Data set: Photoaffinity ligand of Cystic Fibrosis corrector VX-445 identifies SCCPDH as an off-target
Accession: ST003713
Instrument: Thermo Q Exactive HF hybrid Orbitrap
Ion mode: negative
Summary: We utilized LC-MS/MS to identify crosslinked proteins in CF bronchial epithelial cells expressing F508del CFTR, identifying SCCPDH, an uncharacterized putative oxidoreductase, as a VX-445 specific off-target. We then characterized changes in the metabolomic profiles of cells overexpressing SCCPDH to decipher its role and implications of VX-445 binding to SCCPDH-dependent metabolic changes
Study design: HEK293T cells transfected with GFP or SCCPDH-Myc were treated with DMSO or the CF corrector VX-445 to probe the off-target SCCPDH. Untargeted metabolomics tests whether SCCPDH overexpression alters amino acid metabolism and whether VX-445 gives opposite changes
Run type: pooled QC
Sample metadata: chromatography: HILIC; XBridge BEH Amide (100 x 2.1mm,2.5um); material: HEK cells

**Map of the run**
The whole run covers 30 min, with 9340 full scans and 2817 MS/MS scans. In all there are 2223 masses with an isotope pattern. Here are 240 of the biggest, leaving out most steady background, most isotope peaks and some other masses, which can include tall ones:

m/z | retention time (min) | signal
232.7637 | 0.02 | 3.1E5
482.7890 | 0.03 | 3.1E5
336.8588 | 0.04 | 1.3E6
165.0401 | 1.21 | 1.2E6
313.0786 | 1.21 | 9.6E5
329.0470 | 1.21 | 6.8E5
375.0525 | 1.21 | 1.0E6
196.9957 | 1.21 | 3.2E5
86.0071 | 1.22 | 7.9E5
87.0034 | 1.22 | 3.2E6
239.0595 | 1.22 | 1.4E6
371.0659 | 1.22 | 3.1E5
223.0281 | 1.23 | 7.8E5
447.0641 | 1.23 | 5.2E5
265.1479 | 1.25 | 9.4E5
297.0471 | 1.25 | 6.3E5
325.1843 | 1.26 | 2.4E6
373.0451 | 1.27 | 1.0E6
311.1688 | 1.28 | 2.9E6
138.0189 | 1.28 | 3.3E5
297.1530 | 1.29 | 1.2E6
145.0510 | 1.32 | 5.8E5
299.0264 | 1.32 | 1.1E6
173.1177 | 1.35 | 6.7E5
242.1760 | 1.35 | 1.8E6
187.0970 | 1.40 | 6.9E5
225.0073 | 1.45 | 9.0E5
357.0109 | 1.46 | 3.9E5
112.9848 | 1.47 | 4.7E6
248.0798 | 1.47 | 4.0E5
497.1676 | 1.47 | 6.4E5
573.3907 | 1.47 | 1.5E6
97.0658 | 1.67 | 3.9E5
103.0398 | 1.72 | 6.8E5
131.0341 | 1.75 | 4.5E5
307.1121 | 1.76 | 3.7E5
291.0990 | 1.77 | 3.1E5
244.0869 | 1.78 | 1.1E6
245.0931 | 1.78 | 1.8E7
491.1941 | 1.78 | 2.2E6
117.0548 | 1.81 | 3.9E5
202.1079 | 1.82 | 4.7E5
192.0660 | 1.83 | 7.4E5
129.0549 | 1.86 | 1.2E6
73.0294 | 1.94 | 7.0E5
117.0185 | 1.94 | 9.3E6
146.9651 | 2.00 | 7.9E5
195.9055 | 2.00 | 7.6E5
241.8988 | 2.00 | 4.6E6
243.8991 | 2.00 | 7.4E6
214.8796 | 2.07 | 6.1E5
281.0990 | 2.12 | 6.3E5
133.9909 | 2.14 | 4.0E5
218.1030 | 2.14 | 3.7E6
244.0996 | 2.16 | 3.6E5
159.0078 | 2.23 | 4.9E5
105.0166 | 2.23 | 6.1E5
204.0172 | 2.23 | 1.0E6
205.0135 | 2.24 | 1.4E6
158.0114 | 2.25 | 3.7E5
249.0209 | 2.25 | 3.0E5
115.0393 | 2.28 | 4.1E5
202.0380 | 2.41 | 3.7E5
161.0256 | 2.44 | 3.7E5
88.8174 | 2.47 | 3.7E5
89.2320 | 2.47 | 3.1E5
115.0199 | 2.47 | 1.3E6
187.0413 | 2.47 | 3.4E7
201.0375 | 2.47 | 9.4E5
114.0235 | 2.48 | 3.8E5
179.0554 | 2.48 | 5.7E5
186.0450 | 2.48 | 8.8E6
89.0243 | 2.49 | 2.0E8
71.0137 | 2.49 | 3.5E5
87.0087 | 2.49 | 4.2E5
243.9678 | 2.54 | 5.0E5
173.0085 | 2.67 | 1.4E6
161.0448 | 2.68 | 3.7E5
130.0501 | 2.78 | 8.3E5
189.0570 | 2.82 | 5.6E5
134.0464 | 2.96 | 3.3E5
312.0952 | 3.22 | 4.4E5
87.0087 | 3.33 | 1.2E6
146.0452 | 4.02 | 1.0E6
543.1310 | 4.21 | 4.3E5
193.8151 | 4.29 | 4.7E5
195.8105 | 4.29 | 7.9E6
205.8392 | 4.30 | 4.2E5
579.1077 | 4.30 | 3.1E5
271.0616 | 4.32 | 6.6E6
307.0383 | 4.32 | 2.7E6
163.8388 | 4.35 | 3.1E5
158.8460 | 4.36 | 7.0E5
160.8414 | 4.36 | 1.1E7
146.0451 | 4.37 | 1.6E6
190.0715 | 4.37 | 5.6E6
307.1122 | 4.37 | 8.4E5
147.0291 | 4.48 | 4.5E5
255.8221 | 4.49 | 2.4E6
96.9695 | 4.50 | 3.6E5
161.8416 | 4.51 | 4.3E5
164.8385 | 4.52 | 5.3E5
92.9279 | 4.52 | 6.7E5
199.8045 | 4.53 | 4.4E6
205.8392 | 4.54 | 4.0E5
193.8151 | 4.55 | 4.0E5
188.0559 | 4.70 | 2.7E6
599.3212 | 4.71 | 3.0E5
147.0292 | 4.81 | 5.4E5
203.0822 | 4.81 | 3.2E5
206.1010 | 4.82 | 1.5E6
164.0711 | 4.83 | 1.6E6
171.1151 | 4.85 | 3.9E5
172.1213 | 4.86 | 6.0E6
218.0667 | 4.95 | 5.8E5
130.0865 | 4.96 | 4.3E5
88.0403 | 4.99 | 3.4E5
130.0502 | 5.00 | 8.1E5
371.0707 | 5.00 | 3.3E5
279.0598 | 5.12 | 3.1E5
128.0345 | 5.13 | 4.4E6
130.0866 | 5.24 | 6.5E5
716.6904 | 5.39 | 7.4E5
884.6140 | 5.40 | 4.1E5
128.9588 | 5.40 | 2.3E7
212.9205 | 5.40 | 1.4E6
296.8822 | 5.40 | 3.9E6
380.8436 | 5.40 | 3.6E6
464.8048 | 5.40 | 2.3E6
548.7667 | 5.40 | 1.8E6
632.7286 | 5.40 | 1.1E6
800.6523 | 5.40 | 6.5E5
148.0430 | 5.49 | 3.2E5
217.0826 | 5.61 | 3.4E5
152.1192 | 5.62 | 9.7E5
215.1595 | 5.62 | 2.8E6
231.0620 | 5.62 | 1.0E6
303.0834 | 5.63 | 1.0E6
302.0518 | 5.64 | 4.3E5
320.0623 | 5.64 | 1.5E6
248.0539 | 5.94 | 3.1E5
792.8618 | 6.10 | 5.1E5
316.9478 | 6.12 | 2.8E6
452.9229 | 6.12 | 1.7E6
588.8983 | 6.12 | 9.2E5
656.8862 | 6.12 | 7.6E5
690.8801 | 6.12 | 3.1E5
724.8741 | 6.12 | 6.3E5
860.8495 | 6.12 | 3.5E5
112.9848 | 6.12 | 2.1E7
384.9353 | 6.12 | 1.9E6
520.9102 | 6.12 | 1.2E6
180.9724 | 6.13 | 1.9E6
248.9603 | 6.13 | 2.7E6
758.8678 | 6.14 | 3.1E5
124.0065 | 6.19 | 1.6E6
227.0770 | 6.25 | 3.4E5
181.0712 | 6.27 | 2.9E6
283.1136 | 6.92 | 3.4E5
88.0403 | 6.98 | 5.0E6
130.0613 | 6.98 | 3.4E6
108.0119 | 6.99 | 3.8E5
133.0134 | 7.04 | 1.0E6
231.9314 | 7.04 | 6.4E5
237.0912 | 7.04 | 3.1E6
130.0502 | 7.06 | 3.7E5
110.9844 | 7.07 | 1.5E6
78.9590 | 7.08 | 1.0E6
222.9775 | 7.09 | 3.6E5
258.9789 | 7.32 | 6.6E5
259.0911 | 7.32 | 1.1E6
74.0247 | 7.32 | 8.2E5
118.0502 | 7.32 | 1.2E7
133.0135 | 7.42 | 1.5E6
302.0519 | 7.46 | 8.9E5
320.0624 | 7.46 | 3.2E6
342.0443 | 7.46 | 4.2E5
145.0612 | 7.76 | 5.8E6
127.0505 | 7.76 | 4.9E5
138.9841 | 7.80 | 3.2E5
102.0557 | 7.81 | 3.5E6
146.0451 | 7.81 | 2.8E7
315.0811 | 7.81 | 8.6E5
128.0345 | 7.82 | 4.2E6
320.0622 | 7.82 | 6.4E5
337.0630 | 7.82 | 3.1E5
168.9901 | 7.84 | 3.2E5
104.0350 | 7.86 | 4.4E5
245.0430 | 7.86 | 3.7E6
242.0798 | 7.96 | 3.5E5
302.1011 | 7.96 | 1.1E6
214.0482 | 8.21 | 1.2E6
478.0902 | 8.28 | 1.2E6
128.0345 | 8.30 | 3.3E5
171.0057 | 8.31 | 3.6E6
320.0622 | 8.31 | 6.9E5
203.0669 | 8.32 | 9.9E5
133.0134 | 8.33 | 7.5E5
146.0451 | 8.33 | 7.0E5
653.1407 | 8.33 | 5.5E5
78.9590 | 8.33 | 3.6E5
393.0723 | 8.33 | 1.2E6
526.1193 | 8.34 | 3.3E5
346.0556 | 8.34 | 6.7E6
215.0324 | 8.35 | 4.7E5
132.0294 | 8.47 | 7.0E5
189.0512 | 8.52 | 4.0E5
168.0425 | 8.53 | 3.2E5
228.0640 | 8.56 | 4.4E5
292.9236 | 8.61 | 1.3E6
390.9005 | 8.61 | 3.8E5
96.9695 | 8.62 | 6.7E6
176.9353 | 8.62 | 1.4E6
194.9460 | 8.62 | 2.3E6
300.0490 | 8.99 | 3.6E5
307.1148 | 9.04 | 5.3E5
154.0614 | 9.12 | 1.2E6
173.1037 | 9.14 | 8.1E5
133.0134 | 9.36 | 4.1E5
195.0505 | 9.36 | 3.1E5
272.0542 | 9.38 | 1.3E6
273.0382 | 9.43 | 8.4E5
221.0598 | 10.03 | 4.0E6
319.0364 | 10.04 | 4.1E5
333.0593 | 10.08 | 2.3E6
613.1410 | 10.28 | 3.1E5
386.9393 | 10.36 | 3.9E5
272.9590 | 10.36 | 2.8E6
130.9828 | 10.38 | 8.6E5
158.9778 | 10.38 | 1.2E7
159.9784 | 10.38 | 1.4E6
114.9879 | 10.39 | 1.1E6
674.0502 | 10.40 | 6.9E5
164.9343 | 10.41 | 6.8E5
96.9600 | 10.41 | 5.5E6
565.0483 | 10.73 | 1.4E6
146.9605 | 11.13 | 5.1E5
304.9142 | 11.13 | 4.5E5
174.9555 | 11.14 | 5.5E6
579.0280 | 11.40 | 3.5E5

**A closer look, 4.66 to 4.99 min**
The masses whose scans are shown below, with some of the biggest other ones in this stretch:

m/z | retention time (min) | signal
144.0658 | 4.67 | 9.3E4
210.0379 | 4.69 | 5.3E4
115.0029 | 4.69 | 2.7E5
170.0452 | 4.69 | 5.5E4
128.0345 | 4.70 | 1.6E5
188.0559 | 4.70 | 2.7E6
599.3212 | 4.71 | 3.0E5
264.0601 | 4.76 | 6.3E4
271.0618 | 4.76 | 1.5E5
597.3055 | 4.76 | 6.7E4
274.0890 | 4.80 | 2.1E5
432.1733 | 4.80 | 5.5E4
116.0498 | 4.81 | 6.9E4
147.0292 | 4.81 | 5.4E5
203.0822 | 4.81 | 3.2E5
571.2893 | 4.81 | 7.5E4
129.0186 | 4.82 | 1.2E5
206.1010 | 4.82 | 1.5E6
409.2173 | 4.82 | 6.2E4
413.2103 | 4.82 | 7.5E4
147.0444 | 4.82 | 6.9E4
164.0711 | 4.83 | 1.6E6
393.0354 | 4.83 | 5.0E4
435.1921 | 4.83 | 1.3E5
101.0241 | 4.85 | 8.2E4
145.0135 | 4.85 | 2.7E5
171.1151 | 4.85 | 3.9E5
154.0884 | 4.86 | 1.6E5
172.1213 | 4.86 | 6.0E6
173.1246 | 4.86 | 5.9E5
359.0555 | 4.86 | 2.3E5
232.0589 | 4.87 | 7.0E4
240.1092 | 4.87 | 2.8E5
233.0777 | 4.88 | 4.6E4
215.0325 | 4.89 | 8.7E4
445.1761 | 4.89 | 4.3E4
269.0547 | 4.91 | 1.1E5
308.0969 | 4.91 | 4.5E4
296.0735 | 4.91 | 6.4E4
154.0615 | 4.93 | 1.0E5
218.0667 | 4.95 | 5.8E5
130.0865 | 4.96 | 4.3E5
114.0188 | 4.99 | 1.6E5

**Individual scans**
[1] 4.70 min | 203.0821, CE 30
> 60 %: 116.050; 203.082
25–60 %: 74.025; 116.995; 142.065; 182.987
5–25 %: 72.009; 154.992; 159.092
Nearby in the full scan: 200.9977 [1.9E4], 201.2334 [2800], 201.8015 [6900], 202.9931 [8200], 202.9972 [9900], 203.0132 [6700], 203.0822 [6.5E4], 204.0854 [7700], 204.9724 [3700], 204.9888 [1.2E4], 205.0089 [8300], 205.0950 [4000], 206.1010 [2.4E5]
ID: [M-H]- of C11H12N2O2; best candidate, uncertain: Tryptophan, NC(Cc1c[nH]c2ccccc12)C(=O)O.
Structure candidates for C11H12N2O2 [M-H]-, most likely first: 0.58 Tryptophan, NC(Cc1c[nH]c2ccccc12)C(=O)O; 0.42 none of these
Annotated peaks: 72.009: C2H2NO2- (C9H9N lost); 74.025: C2H4NO2- (C9H7N lost); 116.050: C8H6N- (C3H5NO2 lost); 142.065: C10H8N- (CH3NO2 lost); 159.092: C10H11N2- (CO2 lost); 203.082: precursor

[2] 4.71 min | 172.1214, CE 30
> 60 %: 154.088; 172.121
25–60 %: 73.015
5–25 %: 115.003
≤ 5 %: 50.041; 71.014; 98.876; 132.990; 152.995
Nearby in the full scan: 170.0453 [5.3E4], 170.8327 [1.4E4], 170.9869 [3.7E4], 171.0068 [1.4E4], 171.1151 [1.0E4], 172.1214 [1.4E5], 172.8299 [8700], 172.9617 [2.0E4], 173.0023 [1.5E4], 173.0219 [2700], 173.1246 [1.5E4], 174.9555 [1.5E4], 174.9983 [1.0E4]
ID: No confident formula. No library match.

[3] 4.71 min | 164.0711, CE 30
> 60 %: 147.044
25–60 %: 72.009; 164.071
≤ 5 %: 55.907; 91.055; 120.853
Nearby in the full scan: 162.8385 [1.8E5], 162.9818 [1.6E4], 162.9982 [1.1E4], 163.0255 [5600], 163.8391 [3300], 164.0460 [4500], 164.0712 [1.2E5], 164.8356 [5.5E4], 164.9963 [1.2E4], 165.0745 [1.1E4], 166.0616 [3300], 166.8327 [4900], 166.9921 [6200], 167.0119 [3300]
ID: Ion formula C9H10NO2-; adduct and structure open. Likely class: Carboxylic acids and derivatives.
Annotated peaks: 72.009: C2H2NO2- (C7H8 lost); 91.055: C7H7- (C2H3NO2 lost); 147.044: C9H7O2- (NH3 lost); 164.071: precursor

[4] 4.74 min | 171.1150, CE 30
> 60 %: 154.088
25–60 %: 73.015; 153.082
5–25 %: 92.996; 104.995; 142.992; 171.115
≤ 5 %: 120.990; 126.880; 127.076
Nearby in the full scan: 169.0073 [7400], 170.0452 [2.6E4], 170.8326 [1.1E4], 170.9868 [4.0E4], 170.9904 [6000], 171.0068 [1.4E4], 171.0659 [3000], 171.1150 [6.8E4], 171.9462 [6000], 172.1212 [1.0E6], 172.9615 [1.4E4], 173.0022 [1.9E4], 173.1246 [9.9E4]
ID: Losses from the precursor: NH3 to 154.088. No confident formula. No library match. The spectrum may be mixed.

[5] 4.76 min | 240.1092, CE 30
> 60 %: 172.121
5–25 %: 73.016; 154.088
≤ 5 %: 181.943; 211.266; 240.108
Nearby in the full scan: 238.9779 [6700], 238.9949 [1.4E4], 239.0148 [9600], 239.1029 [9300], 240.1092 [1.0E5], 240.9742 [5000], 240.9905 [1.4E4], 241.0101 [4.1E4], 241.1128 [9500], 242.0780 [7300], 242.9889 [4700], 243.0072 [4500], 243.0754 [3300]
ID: No confident formula. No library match.

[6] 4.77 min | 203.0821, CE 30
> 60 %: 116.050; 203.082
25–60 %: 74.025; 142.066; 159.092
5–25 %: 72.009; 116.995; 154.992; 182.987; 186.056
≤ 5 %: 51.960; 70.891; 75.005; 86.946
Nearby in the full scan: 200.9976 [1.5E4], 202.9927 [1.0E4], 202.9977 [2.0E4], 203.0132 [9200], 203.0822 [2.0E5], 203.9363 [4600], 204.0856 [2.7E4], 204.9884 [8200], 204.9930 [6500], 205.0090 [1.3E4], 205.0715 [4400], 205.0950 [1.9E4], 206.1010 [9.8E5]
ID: [M-H]-, C11H12N2O2, NC(Cc1c[nH]c2ccccc12)C(=O)O, Tryptophan [level 2]. Compound class: Organoheterocyclic compounds / Indoles and derivatives.
Annotated peaks: 72.009: C2H2NO2- (C9H9N lost); 74.025: C2H4NO2- glycinate; 116.050: C8H6N- (C3H5NO2 lost); 142.066: C10H8N- (CH3NO2 lost); 159.092: C10H11N2- (CO2 lost); 186.056: C11H8NO2- (NH3 lost); 203.082: precursor

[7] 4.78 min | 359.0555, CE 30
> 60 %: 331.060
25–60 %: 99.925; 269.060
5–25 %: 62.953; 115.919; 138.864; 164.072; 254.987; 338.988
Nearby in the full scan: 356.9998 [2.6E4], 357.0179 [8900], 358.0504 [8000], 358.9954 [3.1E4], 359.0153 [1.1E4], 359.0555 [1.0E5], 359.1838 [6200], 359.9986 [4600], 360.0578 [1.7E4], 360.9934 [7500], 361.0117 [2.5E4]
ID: Losses from the precursor: CO to 331.060. Ranked ion formulas (unconfirmed): C13H15N2O8S- 0.29. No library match.

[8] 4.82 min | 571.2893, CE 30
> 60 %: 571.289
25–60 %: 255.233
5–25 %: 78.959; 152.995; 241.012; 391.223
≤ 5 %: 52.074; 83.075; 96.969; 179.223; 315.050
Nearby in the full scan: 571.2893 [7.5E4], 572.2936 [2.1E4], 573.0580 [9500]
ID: Fragments are those of a lysophosphatidylinositol. Mass fits LPI 16:0, C25H49O12P, as [M-H]-.
Annotated peaks: 78.959: O3P-; 96.969: H2O4P-; 152.995: C3H6O5P-; 255.233: C16H31O2-; 315.050: C9H16O10P-; 391.223: C19H36O6P- (C6H12O6 lost); 571.289: precursor

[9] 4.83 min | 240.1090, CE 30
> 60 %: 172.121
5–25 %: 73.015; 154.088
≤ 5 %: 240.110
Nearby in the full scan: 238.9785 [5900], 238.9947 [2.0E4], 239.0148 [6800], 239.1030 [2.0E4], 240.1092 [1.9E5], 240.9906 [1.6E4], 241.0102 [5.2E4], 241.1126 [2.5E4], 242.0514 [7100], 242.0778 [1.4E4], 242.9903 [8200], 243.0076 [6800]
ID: No confident formula. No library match.

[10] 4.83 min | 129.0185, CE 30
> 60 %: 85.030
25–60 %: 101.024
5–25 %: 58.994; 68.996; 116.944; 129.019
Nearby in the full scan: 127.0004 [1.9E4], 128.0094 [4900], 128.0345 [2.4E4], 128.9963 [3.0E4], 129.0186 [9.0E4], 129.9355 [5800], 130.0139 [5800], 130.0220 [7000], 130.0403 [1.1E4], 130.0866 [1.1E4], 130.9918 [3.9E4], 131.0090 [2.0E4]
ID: Ion formula probably C5H5O4-.
Annotated peaks: 85.030: C4H5O2- (CO2 lost); 101.024: C4H5O3- (CO lost); 129.019: precursor

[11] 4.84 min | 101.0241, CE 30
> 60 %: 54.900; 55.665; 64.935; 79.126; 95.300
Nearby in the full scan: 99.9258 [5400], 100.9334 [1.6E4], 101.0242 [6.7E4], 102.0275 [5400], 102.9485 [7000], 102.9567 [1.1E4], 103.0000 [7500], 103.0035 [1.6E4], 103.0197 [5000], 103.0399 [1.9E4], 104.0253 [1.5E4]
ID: Ion formula probably C4H5O3-. This ion alone may not settle the call. Some main peaks are unassigned, so the spectrum may be mixed.

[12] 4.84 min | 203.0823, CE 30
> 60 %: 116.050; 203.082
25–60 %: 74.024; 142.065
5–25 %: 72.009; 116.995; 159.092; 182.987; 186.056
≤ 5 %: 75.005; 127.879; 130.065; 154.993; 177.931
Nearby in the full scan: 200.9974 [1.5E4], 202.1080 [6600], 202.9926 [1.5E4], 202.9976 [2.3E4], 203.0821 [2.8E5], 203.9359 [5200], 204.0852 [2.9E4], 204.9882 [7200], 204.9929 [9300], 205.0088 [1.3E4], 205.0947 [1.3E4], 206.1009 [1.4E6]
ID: Putatively Tryptophan (C11H12N2O2, [M-H]-): NC(Cc1c[nH]c2ccccc12)C(=O)O. Belongs to Indoles and derivatives.
Annotated peaks: 72.009: C2H2NO2- (C9H9N lost); 74.024: C2H4NO2- glycinate; 116.050: C8H6N- (C3H5NO2 lost); 130.065: C9H8N- (C2H3NO2 lost); 142.065: C10H8N- (CH3NO2 lost); 159.092: C10H11N2- (CO2 lost); 186.056: C11H8NO2- (NH3 lost); 203.082: precursor

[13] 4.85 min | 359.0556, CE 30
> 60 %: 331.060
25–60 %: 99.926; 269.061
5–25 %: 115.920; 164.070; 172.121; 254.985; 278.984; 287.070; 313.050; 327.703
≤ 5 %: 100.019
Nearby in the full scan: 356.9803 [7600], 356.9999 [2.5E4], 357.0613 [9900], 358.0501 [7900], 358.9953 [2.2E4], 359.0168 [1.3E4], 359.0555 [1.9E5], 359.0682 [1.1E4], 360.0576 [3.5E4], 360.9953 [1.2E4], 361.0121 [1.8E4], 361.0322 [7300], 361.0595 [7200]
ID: Losses from the precursor: CO to 331.060, CH2O2 to 313.050. Ranked ion formulas (unconfirmed): C13H15N2O8S- 0.84; C15H17Cl2N2O4- 0.12. Assuming C13H15N2O8S-: fragments: 331.060 C12H15N2O7S-, 313.050 C12H13N2O6S-, 287.070 C11H15N2O5S-, 269.061 C11H13N2O4S-, 164.070 C9H10NO2-. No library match.

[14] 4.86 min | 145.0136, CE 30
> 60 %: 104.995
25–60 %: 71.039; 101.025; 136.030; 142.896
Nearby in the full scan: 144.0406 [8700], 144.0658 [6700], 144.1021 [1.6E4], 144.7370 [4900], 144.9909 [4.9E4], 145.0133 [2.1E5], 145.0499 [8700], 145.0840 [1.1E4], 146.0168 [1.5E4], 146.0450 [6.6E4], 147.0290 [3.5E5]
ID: Ion formula probably C5H5O5-. Some main peaks are unassigned, so the spectrum may be mixed.

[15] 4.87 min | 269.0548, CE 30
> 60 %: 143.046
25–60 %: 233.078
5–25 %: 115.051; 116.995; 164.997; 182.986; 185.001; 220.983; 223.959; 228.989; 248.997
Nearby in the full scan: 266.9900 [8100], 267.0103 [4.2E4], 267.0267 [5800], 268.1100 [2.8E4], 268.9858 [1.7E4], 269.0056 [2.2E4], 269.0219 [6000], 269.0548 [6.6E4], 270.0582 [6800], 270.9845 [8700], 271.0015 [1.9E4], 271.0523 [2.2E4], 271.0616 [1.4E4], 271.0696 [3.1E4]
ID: Losses from the precursor: HCl to 233.078. Ranked ion formulas (unconfirmed): C8H14ClN2O6- 0.20. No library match.

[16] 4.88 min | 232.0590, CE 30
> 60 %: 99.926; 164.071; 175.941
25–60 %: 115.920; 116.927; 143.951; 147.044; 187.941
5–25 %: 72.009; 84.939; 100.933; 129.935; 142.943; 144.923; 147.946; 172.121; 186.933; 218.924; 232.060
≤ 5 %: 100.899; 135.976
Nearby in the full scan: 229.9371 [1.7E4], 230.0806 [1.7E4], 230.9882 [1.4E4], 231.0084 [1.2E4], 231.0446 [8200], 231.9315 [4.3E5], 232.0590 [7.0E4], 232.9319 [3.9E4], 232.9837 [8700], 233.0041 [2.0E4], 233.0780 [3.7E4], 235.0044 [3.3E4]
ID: Ion formula C10H11NNaO4-; adduct and structure open. This ion alone may not settle the call. Some main peaks are unassigned, so the spectrum may be mixed. The spectrum may be mixed.

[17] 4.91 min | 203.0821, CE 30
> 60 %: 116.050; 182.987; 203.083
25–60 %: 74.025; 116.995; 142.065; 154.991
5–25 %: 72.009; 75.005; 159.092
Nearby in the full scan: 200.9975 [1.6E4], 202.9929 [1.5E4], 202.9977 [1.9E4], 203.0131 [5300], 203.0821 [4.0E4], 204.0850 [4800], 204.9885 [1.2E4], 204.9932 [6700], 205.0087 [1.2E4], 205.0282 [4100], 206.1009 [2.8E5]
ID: [M-H]- of C11H12N2O2; best candidate, uncertain: Tryptophan, NC(Cc1c[nH]c2ccccc12)C(=O)O.
Structure candidates for C11H12N2O2 [M-H]-, most likely first: 0.58 Tryptophan, NC(Cc1c[nH]c2ccccc12)C(=O)O; 0.42 none of these
Annotated peaks: 72.009: C2H2NO2- (C9H9N lost); 74.025: C2H4NO2- (C9H7N lost); 116.050: C8H6N- (C3H5NO2 lost); 142.065: C10H8N- (CH3NO2 lost); 159.092: C10H11N2- (CO2 lost); 203.083: precursor

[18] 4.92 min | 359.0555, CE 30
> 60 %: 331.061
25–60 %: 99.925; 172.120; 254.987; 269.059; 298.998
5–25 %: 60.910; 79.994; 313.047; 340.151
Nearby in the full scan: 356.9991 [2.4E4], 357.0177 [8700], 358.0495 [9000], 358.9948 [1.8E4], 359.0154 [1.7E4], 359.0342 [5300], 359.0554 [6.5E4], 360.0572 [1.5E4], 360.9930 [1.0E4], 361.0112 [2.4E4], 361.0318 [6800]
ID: Losses from the precursor: CO to 331.061, CH2O2 to 313.047. No confident formula. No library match.

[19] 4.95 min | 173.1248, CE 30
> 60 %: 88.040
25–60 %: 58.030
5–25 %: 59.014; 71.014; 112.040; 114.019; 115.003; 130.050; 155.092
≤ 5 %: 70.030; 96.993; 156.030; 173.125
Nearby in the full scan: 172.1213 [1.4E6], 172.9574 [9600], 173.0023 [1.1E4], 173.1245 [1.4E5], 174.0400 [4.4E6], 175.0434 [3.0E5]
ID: No confident formula. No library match.

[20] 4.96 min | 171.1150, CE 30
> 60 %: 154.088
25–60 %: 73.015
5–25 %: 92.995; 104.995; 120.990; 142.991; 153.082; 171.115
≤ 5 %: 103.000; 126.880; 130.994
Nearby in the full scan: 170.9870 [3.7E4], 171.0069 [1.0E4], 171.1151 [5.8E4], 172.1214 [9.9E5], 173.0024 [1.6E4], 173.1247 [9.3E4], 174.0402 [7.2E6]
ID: Losses from the precursor: NH3 to 154.088. Ranked ion formulas (unconfirmed): C8H15N2O2- 0.81. Top candidate: [M-H]- of C8H16N2O2. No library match.

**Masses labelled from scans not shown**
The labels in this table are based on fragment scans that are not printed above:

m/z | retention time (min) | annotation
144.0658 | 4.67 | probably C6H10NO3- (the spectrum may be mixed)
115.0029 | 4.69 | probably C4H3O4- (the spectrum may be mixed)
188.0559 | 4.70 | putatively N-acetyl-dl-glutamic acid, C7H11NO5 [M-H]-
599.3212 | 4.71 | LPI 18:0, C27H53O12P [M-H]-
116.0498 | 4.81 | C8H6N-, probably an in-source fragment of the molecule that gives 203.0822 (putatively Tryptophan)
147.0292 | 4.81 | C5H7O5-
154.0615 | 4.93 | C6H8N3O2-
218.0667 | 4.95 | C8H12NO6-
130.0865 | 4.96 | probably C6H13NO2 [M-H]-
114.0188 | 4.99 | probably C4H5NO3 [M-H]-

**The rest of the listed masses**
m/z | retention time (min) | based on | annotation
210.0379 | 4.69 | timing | probably [M+Na-2H]- of the molecule that gives 188.0559 (putatively N-acetyl-dl-glutamic acid)
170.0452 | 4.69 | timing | probably [M-H-H2O]- of the molecule that gives 188.0559 (putatively N-acetyl-dl-glutamic acid)
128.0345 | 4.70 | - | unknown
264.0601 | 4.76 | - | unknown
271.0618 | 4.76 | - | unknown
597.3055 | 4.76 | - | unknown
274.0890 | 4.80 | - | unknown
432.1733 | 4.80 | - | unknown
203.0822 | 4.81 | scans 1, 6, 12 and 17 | putatively Tryptophan, C11H12N2O2 [M-H]-
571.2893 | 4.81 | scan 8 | LPI 16:0, C25H49O12P [M-H]-
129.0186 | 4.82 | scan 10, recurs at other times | tentatively C5H5O4- (perhaps background, or a peak's tail)
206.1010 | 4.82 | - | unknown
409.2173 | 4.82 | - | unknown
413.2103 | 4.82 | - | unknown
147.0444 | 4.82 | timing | probably an in-source fragment of the molecule that gives 164.0711 (C9H10NO2-)
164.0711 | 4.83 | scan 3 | C9H10NO2-
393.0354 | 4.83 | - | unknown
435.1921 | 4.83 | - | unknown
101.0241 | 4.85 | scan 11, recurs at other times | tentatively C4H5O3- (the spectrum may be mixed) (perhaps background, or a peak's tail)
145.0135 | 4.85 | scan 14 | tentatively C5H5O5- (the spectrum may be mixed)
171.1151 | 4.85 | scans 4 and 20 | unknown
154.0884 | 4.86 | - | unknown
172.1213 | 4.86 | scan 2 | unknown
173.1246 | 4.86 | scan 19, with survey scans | probably an isotope peak of 172.1213
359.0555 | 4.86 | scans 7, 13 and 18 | unknown
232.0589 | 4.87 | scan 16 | probably C10H11NNaO4- (the spectrum may be mixed)
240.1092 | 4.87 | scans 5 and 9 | unknown
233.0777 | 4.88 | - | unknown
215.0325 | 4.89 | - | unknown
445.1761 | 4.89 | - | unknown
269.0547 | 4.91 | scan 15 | unknown
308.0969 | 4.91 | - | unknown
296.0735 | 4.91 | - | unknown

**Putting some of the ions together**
- At 4.70 min, 3 masses probably come from one molecule, putatively N-acetyl-dl-glutamic acid (C7H11NO5): 188.0559 [M-H]-, 210.0379 [M+Na-2H]- and 170.0452 [M-H-H2O]-.
- At 4.81 min, 2 masses probably come from one molecule, putatively Tryptophan (C11H12N2O2): 203.0822 [M-H]- and 116.0498 fragment.